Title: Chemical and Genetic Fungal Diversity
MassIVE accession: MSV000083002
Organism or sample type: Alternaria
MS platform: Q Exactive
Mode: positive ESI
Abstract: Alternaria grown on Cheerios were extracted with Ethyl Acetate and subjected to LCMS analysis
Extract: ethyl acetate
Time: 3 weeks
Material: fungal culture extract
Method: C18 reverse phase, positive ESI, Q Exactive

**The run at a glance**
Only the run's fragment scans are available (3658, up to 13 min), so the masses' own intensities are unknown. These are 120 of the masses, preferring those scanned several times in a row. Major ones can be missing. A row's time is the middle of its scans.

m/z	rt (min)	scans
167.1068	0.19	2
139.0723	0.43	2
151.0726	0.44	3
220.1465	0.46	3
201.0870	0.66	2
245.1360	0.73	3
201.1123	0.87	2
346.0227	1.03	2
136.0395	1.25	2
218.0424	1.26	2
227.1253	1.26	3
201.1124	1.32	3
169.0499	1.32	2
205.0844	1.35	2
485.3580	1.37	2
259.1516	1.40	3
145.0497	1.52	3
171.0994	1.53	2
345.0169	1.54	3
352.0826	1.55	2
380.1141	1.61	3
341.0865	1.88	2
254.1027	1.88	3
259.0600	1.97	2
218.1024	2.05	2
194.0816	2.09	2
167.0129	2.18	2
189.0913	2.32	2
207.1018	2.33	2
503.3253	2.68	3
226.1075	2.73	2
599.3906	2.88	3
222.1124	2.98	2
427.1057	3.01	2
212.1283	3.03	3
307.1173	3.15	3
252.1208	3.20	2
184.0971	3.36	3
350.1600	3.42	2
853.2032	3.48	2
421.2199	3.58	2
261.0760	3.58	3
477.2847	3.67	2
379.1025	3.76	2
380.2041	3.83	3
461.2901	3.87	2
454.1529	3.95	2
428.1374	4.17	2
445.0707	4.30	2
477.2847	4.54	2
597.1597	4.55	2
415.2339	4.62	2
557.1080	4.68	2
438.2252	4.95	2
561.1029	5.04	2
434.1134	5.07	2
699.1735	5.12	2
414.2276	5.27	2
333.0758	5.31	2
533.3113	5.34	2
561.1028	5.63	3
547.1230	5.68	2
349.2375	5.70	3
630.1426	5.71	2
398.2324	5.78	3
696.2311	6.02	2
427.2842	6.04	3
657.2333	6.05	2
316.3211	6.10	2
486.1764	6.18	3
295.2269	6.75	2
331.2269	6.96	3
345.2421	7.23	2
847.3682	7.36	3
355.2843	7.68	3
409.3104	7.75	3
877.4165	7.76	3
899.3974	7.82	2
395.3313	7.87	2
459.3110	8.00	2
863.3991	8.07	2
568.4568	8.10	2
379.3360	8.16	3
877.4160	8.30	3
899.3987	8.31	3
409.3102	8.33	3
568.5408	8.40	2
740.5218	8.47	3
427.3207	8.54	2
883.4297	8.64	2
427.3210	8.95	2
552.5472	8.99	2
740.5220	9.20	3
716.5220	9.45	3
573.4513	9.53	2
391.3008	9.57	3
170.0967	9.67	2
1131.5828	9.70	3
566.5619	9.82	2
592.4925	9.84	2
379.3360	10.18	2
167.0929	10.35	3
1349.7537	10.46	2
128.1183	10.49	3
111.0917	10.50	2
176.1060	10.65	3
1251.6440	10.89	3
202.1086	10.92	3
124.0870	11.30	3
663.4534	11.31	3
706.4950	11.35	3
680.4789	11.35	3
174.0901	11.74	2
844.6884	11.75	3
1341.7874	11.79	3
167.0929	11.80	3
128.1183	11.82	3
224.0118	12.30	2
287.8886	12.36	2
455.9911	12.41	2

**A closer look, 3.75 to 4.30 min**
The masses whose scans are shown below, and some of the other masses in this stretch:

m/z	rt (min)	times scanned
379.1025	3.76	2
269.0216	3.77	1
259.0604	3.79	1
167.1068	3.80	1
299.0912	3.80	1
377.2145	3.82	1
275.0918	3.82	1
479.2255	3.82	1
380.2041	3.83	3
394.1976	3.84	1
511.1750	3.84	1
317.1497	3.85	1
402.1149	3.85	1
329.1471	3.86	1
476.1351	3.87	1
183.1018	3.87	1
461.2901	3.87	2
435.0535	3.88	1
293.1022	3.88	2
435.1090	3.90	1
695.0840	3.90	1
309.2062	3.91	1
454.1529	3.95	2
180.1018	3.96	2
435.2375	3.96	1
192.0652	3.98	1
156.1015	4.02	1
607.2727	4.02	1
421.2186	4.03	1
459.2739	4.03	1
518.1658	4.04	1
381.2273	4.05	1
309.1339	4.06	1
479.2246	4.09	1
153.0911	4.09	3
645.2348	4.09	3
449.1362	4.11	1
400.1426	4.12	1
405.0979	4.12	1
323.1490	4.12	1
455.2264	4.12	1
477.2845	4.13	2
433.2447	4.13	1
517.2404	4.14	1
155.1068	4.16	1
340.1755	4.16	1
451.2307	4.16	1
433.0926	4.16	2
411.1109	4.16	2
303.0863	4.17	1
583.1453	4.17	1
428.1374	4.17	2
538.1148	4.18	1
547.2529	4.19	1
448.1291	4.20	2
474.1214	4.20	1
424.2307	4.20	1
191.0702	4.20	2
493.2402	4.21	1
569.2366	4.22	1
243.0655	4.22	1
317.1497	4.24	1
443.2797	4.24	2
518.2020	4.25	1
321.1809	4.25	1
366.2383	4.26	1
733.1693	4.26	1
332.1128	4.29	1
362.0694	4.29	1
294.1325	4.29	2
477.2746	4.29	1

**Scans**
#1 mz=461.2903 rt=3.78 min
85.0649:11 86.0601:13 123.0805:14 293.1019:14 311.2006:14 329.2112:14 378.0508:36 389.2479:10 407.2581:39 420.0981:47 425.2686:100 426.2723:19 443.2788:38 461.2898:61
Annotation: Likely formula C27H40O6 ([M+H]+, ion C27H41O6+). (p = 0.78).
Fragment ions:
  85.0649 C5H9O+
  123.0805 C8H11O+
  293.1019 C15H17O6+ (C12H24 lost)
  311.2006 C21H27O2+ (C6H14O4 lost)
  329.2112 C21H29O3+ (C6H12O3 lost)
  389.2479 C27H33O2+
  407.2581 C27H35O3+ (3 H2O lost)
  425.2686 C27H37O4+ (2 H2O lost)
  443.2788 C27H39O5+ (H2O lost)
  461.2898 precursor

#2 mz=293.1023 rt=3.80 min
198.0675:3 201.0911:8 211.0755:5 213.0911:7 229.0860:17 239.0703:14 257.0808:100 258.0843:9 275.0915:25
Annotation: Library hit: Altenuene; C15H16O6; [M+H]+; COc1cc(O)c2c(c1)C1=CC(O)C(O)CC1(C)OC2=O.
Fragment ions:
  201.0911 C13H13O2+ (C2H4O4 lost)
  211.0755 C14H11O2+
  213.0911 C14H13O2+ (CH4O4 lost)
  229.0860 C14H13O3+ (CH2O2 + H2O lost)
  239.0703 C15H11O3+ (3 H2O lost)
  257.0808 C15H13O4+ (2 H2O lost)
  275.0915 C15H15O5+ (H2O lost)

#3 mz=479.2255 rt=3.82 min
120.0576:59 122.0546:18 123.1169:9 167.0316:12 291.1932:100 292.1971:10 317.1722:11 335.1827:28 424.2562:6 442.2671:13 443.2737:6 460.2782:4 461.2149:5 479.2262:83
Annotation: Neutral losses: C6H10O5 to 317.1722. Small ions: 123.1169 C9H15+. Tentative formulas, best first: C23H36NaO9+, score 0.30. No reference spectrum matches.

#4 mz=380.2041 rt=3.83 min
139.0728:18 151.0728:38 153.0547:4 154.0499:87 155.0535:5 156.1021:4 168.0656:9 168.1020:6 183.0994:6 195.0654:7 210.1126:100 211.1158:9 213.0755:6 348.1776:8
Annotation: Small ions: 168.0656 C8H10NO3+, 154.0499 C7H8NO3+. No formula scored well. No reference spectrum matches.

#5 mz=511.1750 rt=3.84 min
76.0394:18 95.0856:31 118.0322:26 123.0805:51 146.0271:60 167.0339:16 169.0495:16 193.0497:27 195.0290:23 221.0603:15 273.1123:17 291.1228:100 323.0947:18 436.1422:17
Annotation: Likely formula C23H30N2O9S ([M+H]+, ion C23H31N2O9S+). (p = 0.93).
Fragment ions:
  76.0394 C2H6NO2+
  95.0856 C7H11+
  118.0322 C4H8NOS+
  123.0805 C8H11O+
  146.0271 C5H8NO2S+
  167.0339 C8H7O4+
  169.0495 C8H9O4+
  193.0497 C10H9O4+
  195.0290 C9H7O5+
  221.0603 C15H9O2+
  291.1228 C16H19O5+
  323.0947 C16H19O5S+ (C7H12N2O4 lost)
  436.1422 C21H26NO7S+ (C2H5NO2 lost)
Chance of each structure for C23H30N2O9S [M+H]+:
  CC(=O)NC(CSC1CCCC(C)OC(=O)Cc2cc(O)cc(O)c2C(=O)C1)C(=O)NCC(=O)O (in silico): 0.22
  not listed: 0.78

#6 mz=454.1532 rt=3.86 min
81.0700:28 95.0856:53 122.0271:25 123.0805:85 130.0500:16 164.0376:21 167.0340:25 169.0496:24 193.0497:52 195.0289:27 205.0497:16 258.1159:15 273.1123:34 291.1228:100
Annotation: Likely formula C21H27NO8S ([M+H]+, ion C21H28NO8S+). (p = 0.96).
Fragment ions:
  81.0700 C6H9+
  95.0856 C7H11+
  122.0271 C3H8NO2S+
  123.0805 C8H11O+
  130.0500 C5H8NO3+
  164.0376 C5H10NO3S+
  167.0340 C8H7O4+
  169.0496 C8H9O4+
  193.0497 C10H9O4+
  195.0289 C9H7O5+
  205.0497 C11H9O4+
  258.1159 C12H20NO3S+ (C9H8O5 lost)
  273.1123 C16H17O4+ (C5H11NO4S lost)
  291.1228 C16H19O5+ (C5H9NO3S lost)
Chance of each structure for C21H27NO8S [M+H]+:
  CC(=O)NC(CSC1CCCC(C)OC(=O)Cc2cc(O)cc(O)c2C(=O)C1)C(=O)O (in silico): 0.20
  not listed: 0.80

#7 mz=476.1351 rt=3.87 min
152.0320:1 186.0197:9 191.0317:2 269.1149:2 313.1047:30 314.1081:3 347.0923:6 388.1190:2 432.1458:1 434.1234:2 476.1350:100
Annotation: Elutes with scan 6, and the two masses fit one molecule, C21H27NO8S, as [M+H]+ there and [M+Na]+ here. So this ion is probably C21H27NNaO8S+.
Fragment ions:
  152.0320 C5H7NNaO3+
  186.0197 C5H9NNaO3S+
  191.0317 C8H8NaO4+
  269.1149 C15H18NaO3+
  313.1047 C16H18NaO5+ (C5H9NO3S lost)
  347.0923 C16H20NaO5S+ (C5H7NO3 lost)
  388.1190 C18H23NNaO5S+ (C3H4O3 lost)
  432.1458 C20H27NNaO6S+ (CO2 lost)
  434.1234 C19H25NNaO7S+ (C2H2O lost)
  476.1350 precursor
Chance of each structure for C21H27NO8S [M+Na]+:
  CC(=O)NC(CSC1CCCC(C)OC(=O)Cc2cc(O)cc(O)c2C(=O)C1)C(=O)O (in silico): 0.16
  not listed: 0.84

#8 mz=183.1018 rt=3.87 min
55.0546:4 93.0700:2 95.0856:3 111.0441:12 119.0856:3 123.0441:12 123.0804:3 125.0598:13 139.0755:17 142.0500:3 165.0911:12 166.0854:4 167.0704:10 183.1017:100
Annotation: Likely formula C10H14O3 ([M+H]+, ion C10H15O3+). (p = 0.85).
Fragment ions:
  55.0546 C4H7+ (C6H8O3 lost)
  93.0700 C7H9+ (C3H6O3 lost)
  95.0856 C7H11+ (C3H4O3 lost)
  111.0441 C6H7O2+ (C4H8O lost)
  119.0856 C9H11+ (CH2O2 + H2O lost)
  123.0441 C7H7O2+ (C3H8O lost)
  123.0804 C8H11O+ (C2H4O2 lost)
  125.0598 C7H9O2+ (C3H6O lost)
  139.0755 C8H11O2+ (C2H4O lost)
  165.0911 C10H13O2+ (H2O lost)
  167.0704 C9H11O3+ (CH4 lost)
  183.1017 precursor

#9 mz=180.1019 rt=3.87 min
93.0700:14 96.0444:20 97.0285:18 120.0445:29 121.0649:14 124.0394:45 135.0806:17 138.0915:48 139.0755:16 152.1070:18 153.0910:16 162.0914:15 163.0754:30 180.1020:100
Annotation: Tentative composition C10H14NO2+. (p = 0.87).
Fragment ions:
  93.0700 C7H9+ (C3H5NO2 lost)
  96.0444 C5H6NO+ (C5H8O lost)
  97.0285 C5H5O2+ (C5H9N lost)
  120.0445 C7H6NO+ (C3H8O lost)
  121.0649 C8H9O+ (C2H5NO lost)
  124.0394 C6H6NO2+ (C4H8 lost)
  135.0806 C9H11O+ (CH3NO lost)
  138.0915 C8H12NO+ (C2H2O lost)
  139.0755 C8H11O2+ (C2H3N lost)
  152.1070 C9H14NO+ (CO lost)
  153.0910 C9H13O2+ (HCN lost)
  162.0914 C10H12NO+ (H2O lost)
  163.0754 C10H11O2+ (NH3 lost)
  180.1020 precursor

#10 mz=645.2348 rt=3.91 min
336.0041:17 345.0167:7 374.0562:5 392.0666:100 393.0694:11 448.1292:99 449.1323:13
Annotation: Tentative composition C33H39O13+. What was isolated is the M+2 isotope of that ion.

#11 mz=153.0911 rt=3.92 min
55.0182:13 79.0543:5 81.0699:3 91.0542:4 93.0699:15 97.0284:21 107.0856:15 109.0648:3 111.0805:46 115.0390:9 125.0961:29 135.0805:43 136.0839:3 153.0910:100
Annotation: The ion is C9H13O2+. (p = 1.00).
Fragment ions:
  55.0182 C3H3O+ (C6H10O lost)
  79.0543 C6H7+ (C3H6O2 lost)
  81.0699 C6H9+ (C3H4O2 lost)
  91.0542 C7H7+ (C2H6O2 lost)
  93.0699 C7H9+ (C2H4O2 lost)
  97.0284 C5H5O2+ (C4H8 lost)
  107.0856 C8H11+ (CH2O2 lost)
  109.0648 C7H9O+ (C2H4O lost)
  111.0805 C7H11O+ (C2H2O lost)
  125.0961 C8H13O+ (CO lost)
  135.0805 C9H11O+ (H2O lost)
  153.0910 precursor

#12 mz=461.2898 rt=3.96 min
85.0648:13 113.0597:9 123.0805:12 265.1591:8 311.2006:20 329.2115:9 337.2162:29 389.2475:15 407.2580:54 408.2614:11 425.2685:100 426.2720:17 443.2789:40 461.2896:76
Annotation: Likely formula C27H40O6 ([M+H]+, ion C27H41O6+). (p = 0.78).
Fragment ions:
  85.0648 C5H9O+
  113.0597 C6H9O2+
  123.0805 C8H11O+
  311.2006 C21H27O2+ (C6H14O4 lost)
  329.2115 C21H29O3+ (C6H12O3 lost)
  389.2475 C27H33O2+
  407.2580 C27H35O3+ (3 H2O lost)
  425.2685 C27H37O4+ (2 H2O lost)
  443.2789 C27H39O5+ (H2O lost)
  461.2896 precursor

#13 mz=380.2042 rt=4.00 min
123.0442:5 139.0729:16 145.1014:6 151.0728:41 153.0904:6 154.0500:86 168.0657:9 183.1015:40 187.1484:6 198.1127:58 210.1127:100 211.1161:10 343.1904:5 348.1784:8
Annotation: Small ions: 168.0657 C8H10NO3+, 154.0500 C7H8NO3+, 145.1014 C11H13+, 123.0442 C7H7O2+. Tentative formulas, best first: C18H31NNaO6+, score 0.09. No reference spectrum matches.

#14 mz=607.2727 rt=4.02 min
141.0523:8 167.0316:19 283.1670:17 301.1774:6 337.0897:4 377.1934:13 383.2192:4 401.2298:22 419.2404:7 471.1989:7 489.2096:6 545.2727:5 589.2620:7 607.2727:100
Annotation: Likely formula C29H44O12 ([M+Na]+, ion C29H44NaO12+). (p = 0.99).
Fragment ions:
  141.0523 C5H10NaO3+
  167.0316 C6H8NaO4+
  283.1670 C17H24NaO2+
  301.1774 C17H26NaO3+
  337.0897 C14H18NaO8+
  377.1934 C19H30NaO6+
  383.2192 C22H32NaO4+
  401.2298 C22H34NaO5+
  419.2404 C22H36NaO6+ (C7H8O6 lost)
  471.1989 C24H32NaO8+ (C5H12O4 lost)
  489.2096 C24H34NaO9+ (C5H10O3 lost)
  545.2727 C28H42NaO9+ (CH2O3 lost)
  589.2620 C29H42NaO11+ (H2O lost)
  607.2727 precursor

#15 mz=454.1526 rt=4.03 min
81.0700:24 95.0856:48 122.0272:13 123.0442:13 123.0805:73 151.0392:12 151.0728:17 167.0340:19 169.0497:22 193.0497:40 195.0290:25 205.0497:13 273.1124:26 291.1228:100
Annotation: Likely formula C21H27NO8S ([M+H]+, ion C21H28NO8S+). (p = 0.96).
Fragment ions:
  81.0700 C6H9+
  95.0856 C7H11+
  122.0272 C3H8NO2S+
  123.0442 C7H7O2+
  123.0805 C8H11O+
  151.0392 C8H7O3+
  167.0340 C8H7O4+
  169.0497 C8H9O4+
  193.0497 C10H9O4+
  195.0290 C9H7O5+
  205.0497 C11H9O4+
  273.1124 C16H17O4+ (C5H11NO4S lost)
  291.1228 C16H19O5+ (C5H9NO3S lost)
Chance of each structure for C21H27NO8S [M+H]+:
  CC(=O)NC(CSC1CCCC(C)OC(=O)Cc2cc(O)cc(O)c2C(=O)C1)C(=O)O (in silico): 0.20
  not listed: 0.80

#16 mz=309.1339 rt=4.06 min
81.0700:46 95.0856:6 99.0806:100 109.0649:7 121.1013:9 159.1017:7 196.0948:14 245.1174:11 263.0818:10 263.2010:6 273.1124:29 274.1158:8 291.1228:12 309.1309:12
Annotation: Likely formula C16H20O6 ([M+H]+, ion C16H21O6+). (p = 0.86).
Fragment ions:
  81.0700 C6H9+
  95.0856 C7H11+
  99.0806 C6H11O+
  109.0649 C7H9O+
  121.1013 C9H13+ (C7H8O6 lost)
  159.1017 C8H15O3+ (C8H6O3 lost)
  245.1174 C15H17O3+ (CH2O2 + H2O lost)
  273.1124 C16H17O4+ (2 H2O lost)
  291.1228 C16H19O5+ (H2O lost)
  309.1309 precursor
Chance of each structure for C16H20O6 [M+H]+:
  Curvulone C, CC1CCCC(CC(=O)c2c(O)cc(O)cc2CC(=O)O)O1: 0.16
  11-Hydroxycurvularin, CC1CCCC(O)CC(=O)c2c(O)cc(O)cc2CC(=O)O1: 0.11
  CC1CCCC(CC(O)C2OC(=O)c3c(O)cc(O)cc32)O1: 0.05
  not listed: 0.68

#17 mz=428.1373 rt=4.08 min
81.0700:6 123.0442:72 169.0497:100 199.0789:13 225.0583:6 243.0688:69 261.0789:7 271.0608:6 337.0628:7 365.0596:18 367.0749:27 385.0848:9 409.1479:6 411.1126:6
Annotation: Likely formula C19H22O8S ([M+NH4]+, ion C19H26NO8S+). (p = 0.96).
Fragment ions:
  81.0700 C6H9+
  123.0442 C7H7O2+
  169.0497 C8H9O4+
  199.0789 C10H15O2S+
  225.0583 C11H13O3S+
  243.0688 C11H15O4S+ (C8H11NO4 lost)
  261.0789 C11H17O5S+ (C8H9NO3 lost)
  411.1126 C19H23O8S+ (NH3 lost)
Chance of each structure for C19H22O8S [M+NH4]+:
  Cyclothiocurvularin A, CC1CCCC2SCC(O)(C(=O)O)C2C(=O)c2c(O)cc(O)cc2CC(=O)O1: 0.09
  CC1CCCC(SCC(=O)C(=O)O)CC(=O)c2c(O)cc(O)cc2CC(=O)O1 (in silico): 0.04
  not listed: 0.87

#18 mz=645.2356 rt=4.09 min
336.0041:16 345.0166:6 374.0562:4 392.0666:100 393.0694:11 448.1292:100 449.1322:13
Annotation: Tentative formulas, best first: C32H38N4NaO7S+, score 0.08. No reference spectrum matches.

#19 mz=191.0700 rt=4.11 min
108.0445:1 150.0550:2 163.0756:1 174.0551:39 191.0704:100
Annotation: The ion is C11H11O3+. This scan alone may not settle the call.

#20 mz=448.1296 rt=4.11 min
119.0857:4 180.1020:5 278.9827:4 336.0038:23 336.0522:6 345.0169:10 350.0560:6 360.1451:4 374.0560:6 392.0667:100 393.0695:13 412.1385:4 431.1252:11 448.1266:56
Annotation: Neutral losses: C4H8 to 392.0667. Tentative formulas, best first: C18H28NO8P2+, score 0.14. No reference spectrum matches.

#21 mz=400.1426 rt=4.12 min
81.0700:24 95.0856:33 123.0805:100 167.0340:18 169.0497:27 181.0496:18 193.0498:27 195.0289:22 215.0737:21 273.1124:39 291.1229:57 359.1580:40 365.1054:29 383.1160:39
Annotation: Likely formula C18H22O7S ([M+NH4]+, ion C18H26NO7S+). (p = 0.99).
Fragment ions:
  81.0700 C6H9+
  95.0856 C7H11+
  123.0805 C8H11O+
  167.0340 C8H7O4+
  169.0497 C8H9O4+
  181.0496 C9H9O4+
  193.0498 C10H9O4+
  195.0289 C9H7O5+
  215.0737 C10H15O3S+ (C8H11NO4 lost)
  273.1124 C16H17O4+
  291.1229 C16H19O5+ (C2H7NO2S lost)
  365.1054 C18H21O6S+ (H2O + NH3 lost)
  383.1160 C18H23O7S+ (NH3 lost)
Chance of each structure for C18H22O7S [M+NH4]+:
  CC1CCCC(SCC(=O)O)CC(=O)c2c(O)cc(O)cc2CC(=O)O1 (in silico): 0.16
  not listed: 0.84

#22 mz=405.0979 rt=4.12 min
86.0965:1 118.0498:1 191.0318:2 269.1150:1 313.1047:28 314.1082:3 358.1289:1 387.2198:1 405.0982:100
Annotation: Comes out with scan 21, and together they fit one molecule, C18H22O7S, as [M+NH4]+ there and [M+Na]+ here. So this ion is probably C18H22NaO7S+.
Fragment ions:
  191.0318 C8H8NaO4+
  269.1150 C15H18NaO3+ (C3H4O4S lost)
  313.1047 C16H18NaO5+ (C2H4O2S lost)
  405.0982 precursor
Chance of each structure for C18H22O7S [M+Na]+:
  CC1CCCC(SCC(=O)O)CC(=O)c2c(O)cc(O)cc2CC(=O)O1 (in silico): 0.16
  not listed: 0.84

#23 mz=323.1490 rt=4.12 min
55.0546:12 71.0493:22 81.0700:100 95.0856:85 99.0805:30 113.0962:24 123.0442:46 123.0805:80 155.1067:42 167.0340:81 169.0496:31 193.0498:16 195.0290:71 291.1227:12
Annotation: The ion is C17H23O6+. (p = 1.00).
Fragment ions:
  55.0546 C4H7+
  71.0493 C4H7O+
  81.0700 C6H9+
  95.0856 C7H11+
  99.0805 C6H11O+
  113.0962 C7H13O+
  123.0442 C7H7O2+
  123.0805 C8H11O+
  155.1067 C9H15O2+ (C8H8O4 lost)
  167.0340 C8H7O4+ (C9H16O2 lost)
  169.0496 C8H9O4+ (C9H14O2 lost)
  193.0498 C10H9O4+ (C7H14O2 lost)
  195.0290 C9H7O5+ (C8H16O lost)
  291.1227 C16H19O5+ (CH4O lost)

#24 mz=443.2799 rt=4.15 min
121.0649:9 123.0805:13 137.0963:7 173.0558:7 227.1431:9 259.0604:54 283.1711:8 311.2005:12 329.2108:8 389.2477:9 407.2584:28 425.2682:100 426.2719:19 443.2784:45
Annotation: Likely formula C27H38O5 ([M+H]+, ion C27H39O5+). (p = 0.74).
Fragment ions:
  121.0649 C8H9O+
  123.0805 C8H11O+
  137.0963 C9H13O+
  227.1431 C16H19O+
  259.0604 C14H11O5+ (C13H28 lost)
  311.2005 C21H27O2+ (C6H12O3 lost)
  329.2108 C21H29O3+ (C6H10O2 lost)
  389.2477 C27H33O2+ (3 H2O lost)
  407.2584 C27H35O3+ (2 H2O lost)
  425.2682 C27H37O4+ (H2O lost)
  443.2784 precursor

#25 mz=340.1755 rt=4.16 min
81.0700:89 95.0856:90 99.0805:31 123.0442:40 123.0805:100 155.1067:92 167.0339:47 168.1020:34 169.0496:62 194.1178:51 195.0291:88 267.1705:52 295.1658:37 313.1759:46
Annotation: The ion is C17H26NO6+. (p = 1.00).
Fragment ions:
  81.0700 C6H9+
  95.0856 C7H11+
  99.0805 C6H11O+
  123.0442 C7H7O2+
  123.0805 C8H11O+
  155.1067 C9H15O2+ (C8H11NO4 lost)
  167.0339 C8H7O4+ (C9H19NO2 lost)
  168.1020 C9H14NO2+ (C8H12O4 lost)
  169.0496 C8H9O4+ (C9H17NO2 lost)
  194.1178 C11H16NO2+ (C6H10O4 lost)
  195.0291 C9H7O5+ (C8H19NO lost)

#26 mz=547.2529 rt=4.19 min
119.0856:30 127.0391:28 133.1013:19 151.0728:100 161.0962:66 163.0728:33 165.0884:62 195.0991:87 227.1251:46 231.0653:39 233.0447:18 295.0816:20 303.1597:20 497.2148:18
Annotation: Tentative composition C29H39O10+. This ion alone may not settle the call.

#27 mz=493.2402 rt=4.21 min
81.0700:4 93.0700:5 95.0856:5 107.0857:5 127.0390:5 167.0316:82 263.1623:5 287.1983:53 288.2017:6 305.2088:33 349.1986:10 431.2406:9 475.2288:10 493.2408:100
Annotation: Likely formula C24H38O9 ([M+Na]+, ion C24H38NaO9+). (p = 0.99).
Fragment ions:
  81.0700 C6H9+
  93.0700 C7H9+
  95.0856 C7H11+
  107.0857 C8H11+
  127.0390 C6H7O3+
  167.0316 C6H8NaO4+
  263.1623 C14H24NaO3+
  287.1983 C17H28NaO2+
  305.2088 C17H30NaO3+ (C7H8O6 lost)
  349.1986 C18H30NaO5+ (C6H8O4 lost)
  431.2406 C23H36NaO6+ (CH2O3 lost)
  475.2288 C24H36NaO8+ (H2O lost)
  493.2408 precursor

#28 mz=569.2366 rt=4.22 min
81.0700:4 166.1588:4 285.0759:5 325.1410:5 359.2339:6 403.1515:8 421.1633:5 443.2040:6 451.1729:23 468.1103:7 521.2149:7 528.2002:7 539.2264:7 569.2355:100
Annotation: Tentative composition C29H38NaO10+. (p = 0.80).
Fragment ions:
  81.0700 C6H9+
  285.0759 C16H13O5+
  325.1410 C18H22NaO4+
  359.2339 C24H32NaO+
  403.1515 C23H24NaO5+ (C6H14O5 lost)
  421.1633 C23H26NaO6+ (C6H12O4 lost)
  443.2040 C23H32NaO7+ (C6H6O3 lost)
  451.1729 C24H28NaO7+ (C5H10O3 lost)
  521.2149 C28H34NaO8+ (CH4O2 lost)
  539.2264 C28H36NaO9+ (CH2O lost)
  569.2355 precursor

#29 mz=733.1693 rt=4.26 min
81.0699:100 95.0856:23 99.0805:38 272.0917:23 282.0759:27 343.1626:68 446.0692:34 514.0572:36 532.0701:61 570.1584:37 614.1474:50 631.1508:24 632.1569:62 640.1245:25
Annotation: Small ions: 99.0805 C6H11O+, 95.0856 C7H11+, 81.0699 C6H9+. No formula scored well. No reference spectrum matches.

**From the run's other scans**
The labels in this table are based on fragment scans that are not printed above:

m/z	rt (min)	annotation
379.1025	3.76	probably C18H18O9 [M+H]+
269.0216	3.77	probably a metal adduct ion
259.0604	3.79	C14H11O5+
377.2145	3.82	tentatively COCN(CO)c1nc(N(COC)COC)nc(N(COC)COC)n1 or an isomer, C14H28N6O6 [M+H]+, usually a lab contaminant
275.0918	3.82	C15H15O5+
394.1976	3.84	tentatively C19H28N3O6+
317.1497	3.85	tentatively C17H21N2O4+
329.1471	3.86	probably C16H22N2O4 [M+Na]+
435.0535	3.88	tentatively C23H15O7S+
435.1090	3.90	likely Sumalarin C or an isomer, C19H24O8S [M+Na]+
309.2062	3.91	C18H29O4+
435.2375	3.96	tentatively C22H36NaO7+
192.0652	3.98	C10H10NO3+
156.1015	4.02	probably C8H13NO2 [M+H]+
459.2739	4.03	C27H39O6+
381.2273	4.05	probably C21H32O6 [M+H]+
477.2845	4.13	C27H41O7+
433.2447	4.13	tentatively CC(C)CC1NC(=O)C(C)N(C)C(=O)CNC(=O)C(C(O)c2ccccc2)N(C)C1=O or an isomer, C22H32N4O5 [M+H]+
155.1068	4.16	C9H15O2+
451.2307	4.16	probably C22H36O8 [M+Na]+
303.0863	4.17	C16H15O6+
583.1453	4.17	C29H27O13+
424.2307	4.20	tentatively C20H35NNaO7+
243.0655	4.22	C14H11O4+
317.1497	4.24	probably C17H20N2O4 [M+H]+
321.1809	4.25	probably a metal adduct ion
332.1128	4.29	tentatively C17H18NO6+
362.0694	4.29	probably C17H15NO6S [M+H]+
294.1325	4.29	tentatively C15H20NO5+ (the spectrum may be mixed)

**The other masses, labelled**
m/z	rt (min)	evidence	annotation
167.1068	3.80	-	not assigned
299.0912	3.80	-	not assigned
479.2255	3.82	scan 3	not assigned
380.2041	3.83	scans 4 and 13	not assigned
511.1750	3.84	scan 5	probably C23H30N2O9S [M+H]+
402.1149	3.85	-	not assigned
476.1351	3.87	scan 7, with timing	probably [M+Na]+ of the molecule that gives 454.1529 (C21H27NO8S)
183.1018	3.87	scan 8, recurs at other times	probably C10H14O3 [M+H]+ (perhaps background, or a peak's tail)
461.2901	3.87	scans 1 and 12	probably C27H40O6 [M+H]+
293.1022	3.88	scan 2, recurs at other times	putatively Altenuene, C15H16O6 [M+H]+ (perhaps background, or a peak's tail)
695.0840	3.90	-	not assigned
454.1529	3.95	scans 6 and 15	probably C21H27NO8S [M+H]+
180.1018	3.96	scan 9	tentatively C10H14NO2+
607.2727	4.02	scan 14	probably C29H44O12 [M+Na]+
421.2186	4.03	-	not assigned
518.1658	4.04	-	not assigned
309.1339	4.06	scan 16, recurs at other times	probably C16H20O6 [M+H]+ (perhaps background, or a peak's tail)
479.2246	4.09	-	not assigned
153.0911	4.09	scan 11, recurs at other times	C9H13O2+ (perhaps background, or a peak's tail)
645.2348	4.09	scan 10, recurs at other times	perhaps an isotope peak of C33H39O13+ (perhaps background, or a peak's tail)
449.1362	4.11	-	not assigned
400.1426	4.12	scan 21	probably C18H22O7S [M+NH4]+
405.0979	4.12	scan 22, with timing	probably [M+Na]+ of the molecule that gives 400.1426 (C18H22O7S)
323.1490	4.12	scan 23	C17H23O6+
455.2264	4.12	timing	probably [M+Na]+ of the molecule that gives 433.2447 (C22H32N4O5)
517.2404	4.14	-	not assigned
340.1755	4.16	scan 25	C17H26NO6+
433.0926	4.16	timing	probably [M+Na]+ of the molecule that gives 428.1374 (C19H22O8S)
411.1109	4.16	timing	probably [M+H]+ of the molecule that gives 428.1374 (C19H22O8S)
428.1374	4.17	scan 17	probably C19H22O8S [M+NH4]+
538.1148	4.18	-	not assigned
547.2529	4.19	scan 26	tentatively C29H39O10+
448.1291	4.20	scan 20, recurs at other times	not assigned (perhaps background, or a peak's tail)
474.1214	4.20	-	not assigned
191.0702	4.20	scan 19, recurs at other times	probably C11H11O3+ (perhaps background, or a peak's tail)
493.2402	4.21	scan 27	probably C24H38O9 [M+Na]+
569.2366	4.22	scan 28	tentatively C29H38NaO10+
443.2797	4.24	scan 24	probably C27H38O5 [M+H]+
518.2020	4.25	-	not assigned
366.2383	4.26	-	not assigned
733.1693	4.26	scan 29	not assigned
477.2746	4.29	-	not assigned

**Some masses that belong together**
- At 3.95 min, 2 masses probably come from one molecule, C21H27NO8S: 454.1529 [M+H]+ and 476.1351 [M+Na]+.
- At 4.12 min, 2 masses probably come from one molecule, C18H22O7S: 400.1426 [M+NH4]+ and 405.0979 [M+Na]+.
- At 4.13 min, 2 masses probably come from one molecule, tentatively CC(C)CC1NC(=O)C(C)N(C)C(=O)CNC(=O)C(C(O)c2ccccc2)N(C)C1=O or an isomer (C22H32N4O5): 433.2447 [M+H]+ and 455.2264 [M+Na]+.
- At 4.17 min, 3 masses probably come from one molecule, C19H22O8S: 428.1374 [M+NH4]+, 411.1109 [M+H]+ and 433.0926 [M+Na]+.